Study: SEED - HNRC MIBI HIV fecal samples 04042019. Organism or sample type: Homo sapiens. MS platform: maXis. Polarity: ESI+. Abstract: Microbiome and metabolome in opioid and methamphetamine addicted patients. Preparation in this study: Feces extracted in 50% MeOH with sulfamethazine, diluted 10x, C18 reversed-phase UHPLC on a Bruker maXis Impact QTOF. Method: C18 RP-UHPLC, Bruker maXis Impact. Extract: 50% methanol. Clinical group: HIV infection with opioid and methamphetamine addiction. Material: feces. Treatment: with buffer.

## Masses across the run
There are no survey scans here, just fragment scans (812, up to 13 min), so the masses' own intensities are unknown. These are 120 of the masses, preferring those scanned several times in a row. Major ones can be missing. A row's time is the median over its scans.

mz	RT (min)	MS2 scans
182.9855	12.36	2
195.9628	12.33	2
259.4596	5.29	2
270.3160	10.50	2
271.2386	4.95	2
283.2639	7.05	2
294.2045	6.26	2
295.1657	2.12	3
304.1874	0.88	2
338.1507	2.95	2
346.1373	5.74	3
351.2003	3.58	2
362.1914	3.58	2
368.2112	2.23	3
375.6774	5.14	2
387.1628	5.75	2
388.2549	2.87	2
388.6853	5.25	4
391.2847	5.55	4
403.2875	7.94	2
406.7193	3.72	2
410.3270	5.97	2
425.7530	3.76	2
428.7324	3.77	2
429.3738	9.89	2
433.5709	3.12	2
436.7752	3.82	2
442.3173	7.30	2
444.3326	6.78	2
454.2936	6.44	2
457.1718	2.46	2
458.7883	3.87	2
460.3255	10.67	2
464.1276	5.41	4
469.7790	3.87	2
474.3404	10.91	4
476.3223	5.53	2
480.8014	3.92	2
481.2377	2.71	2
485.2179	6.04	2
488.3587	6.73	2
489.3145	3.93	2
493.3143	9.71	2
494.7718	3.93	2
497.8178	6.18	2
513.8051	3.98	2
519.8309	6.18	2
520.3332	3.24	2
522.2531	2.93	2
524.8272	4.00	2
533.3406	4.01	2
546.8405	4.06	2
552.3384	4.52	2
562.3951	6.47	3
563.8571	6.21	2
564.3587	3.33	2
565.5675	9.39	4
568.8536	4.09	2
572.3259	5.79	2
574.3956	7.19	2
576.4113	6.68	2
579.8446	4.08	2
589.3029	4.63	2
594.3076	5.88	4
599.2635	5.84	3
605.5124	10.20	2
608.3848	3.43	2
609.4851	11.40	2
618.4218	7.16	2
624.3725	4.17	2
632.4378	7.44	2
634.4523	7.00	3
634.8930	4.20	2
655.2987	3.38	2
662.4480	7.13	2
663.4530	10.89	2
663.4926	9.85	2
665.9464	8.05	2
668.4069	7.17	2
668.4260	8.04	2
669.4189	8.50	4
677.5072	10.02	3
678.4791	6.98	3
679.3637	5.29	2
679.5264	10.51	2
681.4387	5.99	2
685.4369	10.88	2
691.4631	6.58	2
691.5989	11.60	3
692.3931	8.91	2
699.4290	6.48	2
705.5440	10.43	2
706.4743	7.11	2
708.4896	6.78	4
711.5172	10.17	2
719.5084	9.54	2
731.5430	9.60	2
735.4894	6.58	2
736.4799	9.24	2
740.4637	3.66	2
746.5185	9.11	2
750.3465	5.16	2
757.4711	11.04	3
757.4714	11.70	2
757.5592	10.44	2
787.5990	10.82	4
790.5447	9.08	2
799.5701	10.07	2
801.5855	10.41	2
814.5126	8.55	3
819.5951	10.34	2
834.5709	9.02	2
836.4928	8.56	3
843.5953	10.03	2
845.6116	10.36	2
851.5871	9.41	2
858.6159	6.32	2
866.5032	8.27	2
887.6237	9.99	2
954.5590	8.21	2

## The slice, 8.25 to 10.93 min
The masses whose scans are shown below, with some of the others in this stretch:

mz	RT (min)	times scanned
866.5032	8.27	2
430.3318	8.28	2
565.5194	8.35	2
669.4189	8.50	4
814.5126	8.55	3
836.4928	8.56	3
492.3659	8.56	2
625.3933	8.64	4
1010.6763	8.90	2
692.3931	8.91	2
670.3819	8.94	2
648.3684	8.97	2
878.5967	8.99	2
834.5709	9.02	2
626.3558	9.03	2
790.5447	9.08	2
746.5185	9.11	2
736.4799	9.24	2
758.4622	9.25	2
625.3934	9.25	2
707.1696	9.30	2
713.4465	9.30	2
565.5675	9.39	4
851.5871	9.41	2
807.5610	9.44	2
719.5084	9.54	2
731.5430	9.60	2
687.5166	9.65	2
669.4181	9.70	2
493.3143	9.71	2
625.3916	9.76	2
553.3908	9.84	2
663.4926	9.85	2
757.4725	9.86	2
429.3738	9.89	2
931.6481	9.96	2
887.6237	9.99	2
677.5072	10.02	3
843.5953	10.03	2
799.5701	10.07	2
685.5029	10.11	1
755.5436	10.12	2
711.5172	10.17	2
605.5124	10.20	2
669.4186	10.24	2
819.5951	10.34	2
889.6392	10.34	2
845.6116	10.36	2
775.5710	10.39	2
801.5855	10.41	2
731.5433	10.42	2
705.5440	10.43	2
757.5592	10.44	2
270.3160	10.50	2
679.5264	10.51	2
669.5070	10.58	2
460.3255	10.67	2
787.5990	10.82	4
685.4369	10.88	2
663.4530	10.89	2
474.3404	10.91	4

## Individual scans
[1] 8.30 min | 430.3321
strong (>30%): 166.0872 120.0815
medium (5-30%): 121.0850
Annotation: Ion C27H44NO3+, likely [M+H]+ of C27H43NO3; structure open.
Peak assignments: 166.0872: C9H12NO2+; 120.0815: C8H10N+

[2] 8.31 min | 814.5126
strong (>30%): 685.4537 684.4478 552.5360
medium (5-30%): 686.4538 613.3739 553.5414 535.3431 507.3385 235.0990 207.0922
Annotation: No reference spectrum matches. Formula: undetermined.

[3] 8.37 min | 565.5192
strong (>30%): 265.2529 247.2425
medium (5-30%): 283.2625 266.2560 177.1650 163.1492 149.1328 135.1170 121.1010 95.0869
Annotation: Ion formula C36H69O4+; adduct and structure open.
Peak assignments: 265.2529: C18H33O+; 247.2425: C18H31+; 177.1650: C13H21+; 163.1492: C12H19+; 149.1328: C11H17+; 135.1170: C10H15+; 121.1010: C9H13+

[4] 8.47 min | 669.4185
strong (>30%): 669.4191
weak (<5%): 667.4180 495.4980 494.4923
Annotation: Ion formula probably C34H62NaO11+. This ion alone may not settle the call.

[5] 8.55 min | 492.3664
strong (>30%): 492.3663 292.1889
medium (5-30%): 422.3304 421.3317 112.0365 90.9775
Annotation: Ion C27H51NNaO5+, likely [M+Na]+ of C27H51NO5; structure open. Class: Carboxylic acids and derivatives. This scan alone may not settle the call.
Peak assignments: 492.3663: precursor; 292.1889: C15H27NNaO3+; 112.0365: C3H7NNaO2+

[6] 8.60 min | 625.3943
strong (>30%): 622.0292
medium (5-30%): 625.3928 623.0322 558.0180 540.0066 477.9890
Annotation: Ion formula probably C34H57O10+. The call may need more than this one scan. Some main peaks are unassigned, so the spectrum may be mixed.

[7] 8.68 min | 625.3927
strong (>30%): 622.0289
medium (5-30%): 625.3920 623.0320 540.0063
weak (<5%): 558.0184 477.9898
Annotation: Ion formula probably C34H57O10+. The call may need more than this one scan. Some main peaks are unassigned, so the spectrum may be mixed.

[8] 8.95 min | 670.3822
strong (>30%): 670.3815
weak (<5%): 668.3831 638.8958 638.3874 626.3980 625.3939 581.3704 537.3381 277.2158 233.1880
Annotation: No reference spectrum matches. Formula: undetermined.

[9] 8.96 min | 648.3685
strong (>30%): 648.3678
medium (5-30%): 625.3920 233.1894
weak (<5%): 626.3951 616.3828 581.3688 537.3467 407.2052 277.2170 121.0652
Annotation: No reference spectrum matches. Formula: undetermined. Fragments with one fitting formula: 121.0652 C8H9O+.

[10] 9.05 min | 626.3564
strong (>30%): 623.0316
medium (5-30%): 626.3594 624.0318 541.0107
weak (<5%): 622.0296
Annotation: Ion formula C32H52NO11+; adduct and structure open. Some main peaks are unassigned, so the spectrum may be mixed.

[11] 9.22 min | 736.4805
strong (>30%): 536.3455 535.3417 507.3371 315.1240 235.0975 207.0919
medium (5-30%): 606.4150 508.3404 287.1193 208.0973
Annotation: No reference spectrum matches. Formula: undetermined.

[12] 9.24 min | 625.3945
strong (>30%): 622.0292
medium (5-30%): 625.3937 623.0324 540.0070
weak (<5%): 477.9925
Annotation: Ion formula probably C32H58NaO10+. This ion alone may not settle the call. Some main peaks are unassigned, so the spectrum may be mixed.

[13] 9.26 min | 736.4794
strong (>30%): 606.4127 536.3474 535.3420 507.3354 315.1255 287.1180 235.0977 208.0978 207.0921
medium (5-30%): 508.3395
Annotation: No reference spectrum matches. Formula: undetermined.

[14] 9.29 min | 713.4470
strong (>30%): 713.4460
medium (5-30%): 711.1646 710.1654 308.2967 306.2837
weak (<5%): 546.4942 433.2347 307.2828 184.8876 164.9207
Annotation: Ion formula probably C36H66NaO12+. This ion alone may not settle the call.

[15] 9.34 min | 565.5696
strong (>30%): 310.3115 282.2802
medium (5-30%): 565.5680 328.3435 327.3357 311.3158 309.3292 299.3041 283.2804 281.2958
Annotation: Ion formula probably C36H73N2O2+. The call may need more than this one scan.
Peak assignments: 565.5680: precursor; 310.3115: C20H40NO+; 282.2802: C18H36NO+; 281.2958: C18H37N2+
Possible structures for C36H72N2O2 [M+H]+ (probability): N-[2-(hexadecanoylamino)ethyl]octadecanamide, CCCCCCCCCCCCCCCCCC(=O)NCCNC(=O)CCCCCCCCCCCCCCC: 0.10; CCCCCCCCCCCCCCCC(=O)NCCN(CC)C(=O)CCCCCCCCCCCCCCC (in silico): 0.04; none of these: 0.86

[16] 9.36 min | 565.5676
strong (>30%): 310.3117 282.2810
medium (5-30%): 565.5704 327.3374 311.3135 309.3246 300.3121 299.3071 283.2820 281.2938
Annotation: Ion formula probably C36H73N2O2+. The call may need more than this one scan.
Peak assignments: 565.5704: precursor; 327.3374: C20H43N2O+; 310.3117: C20H40NO+; 299.3071: C18H39N2O+; 282.2810: C18H36NO+
Possible structures for C36H72N2O2 [M+H]+ (probability): N-[2-(hexadecanoylamino)ethyl]octadecanamide, CCCCCCCCCCCCCCCCCC(=O)NCCNC(=O)CCCCCCCCCCCCCCC: 0.11; CCCCCCCCCCCCCCCC(=O)NCCN(CC)C(=O)CCCCCCCCCCCCCCC (in silico): 0.05; none of these: 0.84

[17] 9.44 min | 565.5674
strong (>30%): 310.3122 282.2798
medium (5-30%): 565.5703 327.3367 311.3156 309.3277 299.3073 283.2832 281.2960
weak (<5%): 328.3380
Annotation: [M+H]+ of C36H72N2O2; probably N-[2-(hexadecanoylamino)ethyl]octadecanamide, CCCCCCCCCCCCCCCCCC(=O)NCCNC(=O)CCCCCCCCCCCCCCC or a near isomer. Class: Fatty Acyls.
Peak assignments: 565.5703: precursor; 327.3367: C20H43N2O+; 310.3122: C20H40NO+; 309.3277: C20H41N2+; 299.3073: C18H39N2O+; 282.2798: C18H36NO+; 281.2960: C18H37N2+

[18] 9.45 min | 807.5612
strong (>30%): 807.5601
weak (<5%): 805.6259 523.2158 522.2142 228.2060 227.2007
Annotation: Ion formula C44H80NaO11+; adduct and structure open. This ion alone may not settle the call.

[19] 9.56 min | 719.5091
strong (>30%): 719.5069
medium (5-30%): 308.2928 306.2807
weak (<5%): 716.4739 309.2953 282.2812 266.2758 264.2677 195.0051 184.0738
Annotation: Ion formula probably C40H72NaO9+. This ion alone may not settle the call.

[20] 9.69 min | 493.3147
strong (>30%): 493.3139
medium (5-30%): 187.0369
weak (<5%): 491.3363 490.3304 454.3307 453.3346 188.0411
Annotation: Tentatively CC(C)(C)CC(C)(C)c1ccc(OCCOCCOCCOCCOCCOCCO)cc1 (C26H46O7, [M+Na]+). This ion alone may not settle the call.

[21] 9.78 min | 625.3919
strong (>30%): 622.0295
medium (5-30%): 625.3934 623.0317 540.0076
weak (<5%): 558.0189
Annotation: Ion formula probably C32H58NaO10+. This ion alone may not settle the call. Some main peaks are unassigned, so the spectrum may be mixed.

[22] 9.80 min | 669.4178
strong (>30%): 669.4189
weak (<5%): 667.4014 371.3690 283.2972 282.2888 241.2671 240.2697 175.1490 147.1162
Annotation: Ion formula probably C34H62NaO11+. This ion alone may not settle the call.

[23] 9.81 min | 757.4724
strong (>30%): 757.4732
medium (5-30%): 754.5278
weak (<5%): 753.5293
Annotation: Ion formula C38H70NaO13+; adduct and structure open. This ion alone may not settle the call.

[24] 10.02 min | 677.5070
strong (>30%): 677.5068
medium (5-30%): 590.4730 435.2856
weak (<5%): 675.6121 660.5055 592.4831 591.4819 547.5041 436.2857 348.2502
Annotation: Ion C37H70N2NaO7+, likely [M+Na]+ of C37H70N2O7; structure open. Class: Carboxylic acids and derivatives.
Peak assignments: 677.5068: precursor; 660.5055: C37H69N2NaO6+•; 547.5041: C31H67N2O5+; 435.2856: C22H40N2NaO5+; 348.2502: C19H35NNaO3+
Possible structures for C37H70N2O7 [M+Na]+ (probability): CC(C)CCCCCCCCCCCC(=O)OC(CCCCCCCCCCCC(C)C)CC(=O)NCC(=O)NC(CO)C(=O)O: 0.48; NAGlySer 15:0/17:0, CCCCCCCCCCCCCCC(=O)OC(CCCCCCCC)CCCCCCCC(=O)NCC(=O)NC(CO)C(=O)O: 0.07; CCCC(C)CCCCCCCCCC(CC(=O)NCC(=O)NC(CO)C(=O)O)OC(=O)CCCCCCCCCCCC(C)C: 0.05; none of these: 0.40

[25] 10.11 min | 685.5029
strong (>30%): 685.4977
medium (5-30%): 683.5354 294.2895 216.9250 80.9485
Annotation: Likely inorganic or metal-containing ion.

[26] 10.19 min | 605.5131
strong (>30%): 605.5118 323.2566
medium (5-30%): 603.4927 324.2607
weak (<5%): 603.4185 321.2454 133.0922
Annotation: Ion C36H70NaO5+, likely [M+Na]+ of C36H70O5; structure open. Class: Fatty Acyls. This ion alone may not settle the call.
Peak assignments: 605.5118: precursor; 323.2566: C18H36NaO3+

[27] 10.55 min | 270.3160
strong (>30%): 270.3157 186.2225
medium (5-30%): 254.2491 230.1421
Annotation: Ion formula C18H40N+; adduct and structure open. Class: Organonitrogen compounds.
Peak assignments: 270.3157: precursor; 186.2225: C12H28N+ (C6H12 lost)

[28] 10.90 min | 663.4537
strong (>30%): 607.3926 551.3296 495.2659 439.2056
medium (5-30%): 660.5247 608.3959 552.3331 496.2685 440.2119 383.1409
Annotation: Tris(2,4-di-tert-butylphenyl)phosphate, C42H63O4P, [M+H]+, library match (level 2). SMILES c1cc(C(C)(C)C)cc(C(C)(C)C)c1OP(=O)(Oc1ccc(C(C)(C)C)cc1C(C)(C)C)Oc1ccc(C(C)(C)C)cc1C(C)(C)C.
Peak assignments: 607.3926: C38H56O4P+ (C4H8 lost); 551.3296: C34H48O4P+; 495.2659: C30H40O4P+; 439.2056: C26H32O4P+; 383.1409: C22H24O4P+

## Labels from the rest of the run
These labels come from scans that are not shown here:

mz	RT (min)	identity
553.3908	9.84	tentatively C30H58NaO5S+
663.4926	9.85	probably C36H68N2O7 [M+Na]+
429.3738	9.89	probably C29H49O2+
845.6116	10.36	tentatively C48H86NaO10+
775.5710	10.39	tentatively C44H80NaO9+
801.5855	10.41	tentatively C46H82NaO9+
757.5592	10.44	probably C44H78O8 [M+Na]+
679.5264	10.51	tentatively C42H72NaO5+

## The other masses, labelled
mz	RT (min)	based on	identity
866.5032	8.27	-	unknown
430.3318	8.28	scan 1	probably C27H43NO3 [M+H]+
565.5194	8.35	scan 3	C36H69O4+
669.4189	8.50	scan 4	tentatively C34H62NaO11+
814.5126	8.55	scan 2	unknown
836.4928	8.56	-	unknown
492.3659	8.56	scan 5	probably C27H51NO5 [M+Na]+
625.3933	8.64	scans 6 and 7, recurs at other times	tentatively C34H57O10+ (the spectrum may be mixed) (perhaps background, or a peak's tail)
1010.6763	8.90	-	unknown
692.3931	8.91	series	probably an ethoxylated polymer, one of a series with steps of C2H4O
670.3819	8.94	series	probably an ethoxylated polymer, one of a series with steps of C2H4O
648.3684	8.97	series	probably an ethoxylated polymer, one of a series with steps of C2H4O
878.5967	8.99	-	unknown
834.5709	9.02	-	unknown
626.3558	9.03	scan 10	probably C32H52NO11+ (the spectrum may be mixed), in a PEG-type series, so probably a contaminant
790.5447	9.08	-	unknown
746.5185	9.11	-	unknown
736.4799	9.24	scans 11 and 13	unknown
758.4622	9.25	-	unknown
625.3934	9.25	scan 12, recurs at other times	tentatively C32H58NaO10+ (the spectrum may be mixed) (perhaps background, or a peak's tail)
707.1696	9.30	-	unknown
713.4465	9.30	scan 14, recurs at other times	tentatively C36H66NaO12+ (perhaps background, or a peak's tail)
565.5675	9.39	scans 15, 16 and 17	likely N-[2-(hexadecanoylamino)ethyl]octadecanamide or an isomer, C36H72N2O2 [M+H]+, usually a lab contaminant
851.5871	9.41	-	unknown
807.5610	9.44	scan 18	probably C44H80NaO11+
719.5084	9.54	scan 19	tentatively C40H72NaO9+
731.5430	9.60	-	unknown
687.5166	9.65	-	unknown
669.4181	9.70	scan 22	tentatively C34H62NaO11+
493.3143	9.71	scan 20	tentatively CC(C)(C)CC(C)(C)c1ccc(OCCOCCOCCOCCOCCOCCO)cc1, C26H46O7 [M+Na]+, usually a lab contaminant
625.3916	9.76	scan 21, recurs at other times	tentatively C32H58NaO10+ (the spectrum may be mixed) (perhaps background, or a peak's tail)
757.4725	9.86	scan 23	probably C38H70NaO13+
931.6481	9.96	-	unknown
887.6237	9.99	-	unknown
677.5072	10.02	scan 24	probably C37H70N2O7 [M+Na]+
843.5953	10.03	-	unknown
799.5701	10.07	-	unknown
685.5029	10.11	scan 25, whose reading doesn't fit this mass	unknown
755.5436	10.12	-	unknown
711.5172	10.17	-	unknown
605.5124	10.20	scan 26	probably C36H70O5 [M+Na]+
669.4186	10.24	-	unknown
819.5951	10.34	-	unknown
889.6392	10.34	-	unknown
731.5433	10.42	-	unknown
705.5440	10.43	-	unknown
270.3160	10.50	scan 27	C18H40N+
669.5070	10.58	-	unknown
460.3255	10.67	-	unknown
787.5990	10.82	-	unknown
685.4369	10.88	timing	probably [M+Na]+ of the molecule that gives 663.4530 (putatively Tris(2,4-di-tert-butylphenyl)phosphate), usually a lab contaminant
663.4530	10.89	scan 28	putatively Tris(2,4-di-tert-butylphenyl)phosphate, C42H63O4P [M+H]+, usually a lab contaminant
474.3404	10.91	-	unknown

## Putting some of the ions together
- At 10.89 min, 2 masses probably come from one molecule, putatively Tris(2,4-di-tert-butylphenyl)phosphate (C42H63O4P), usually a lab contaminant: 663.4530 [M+H]+ and 685.4369 [M+Na]+.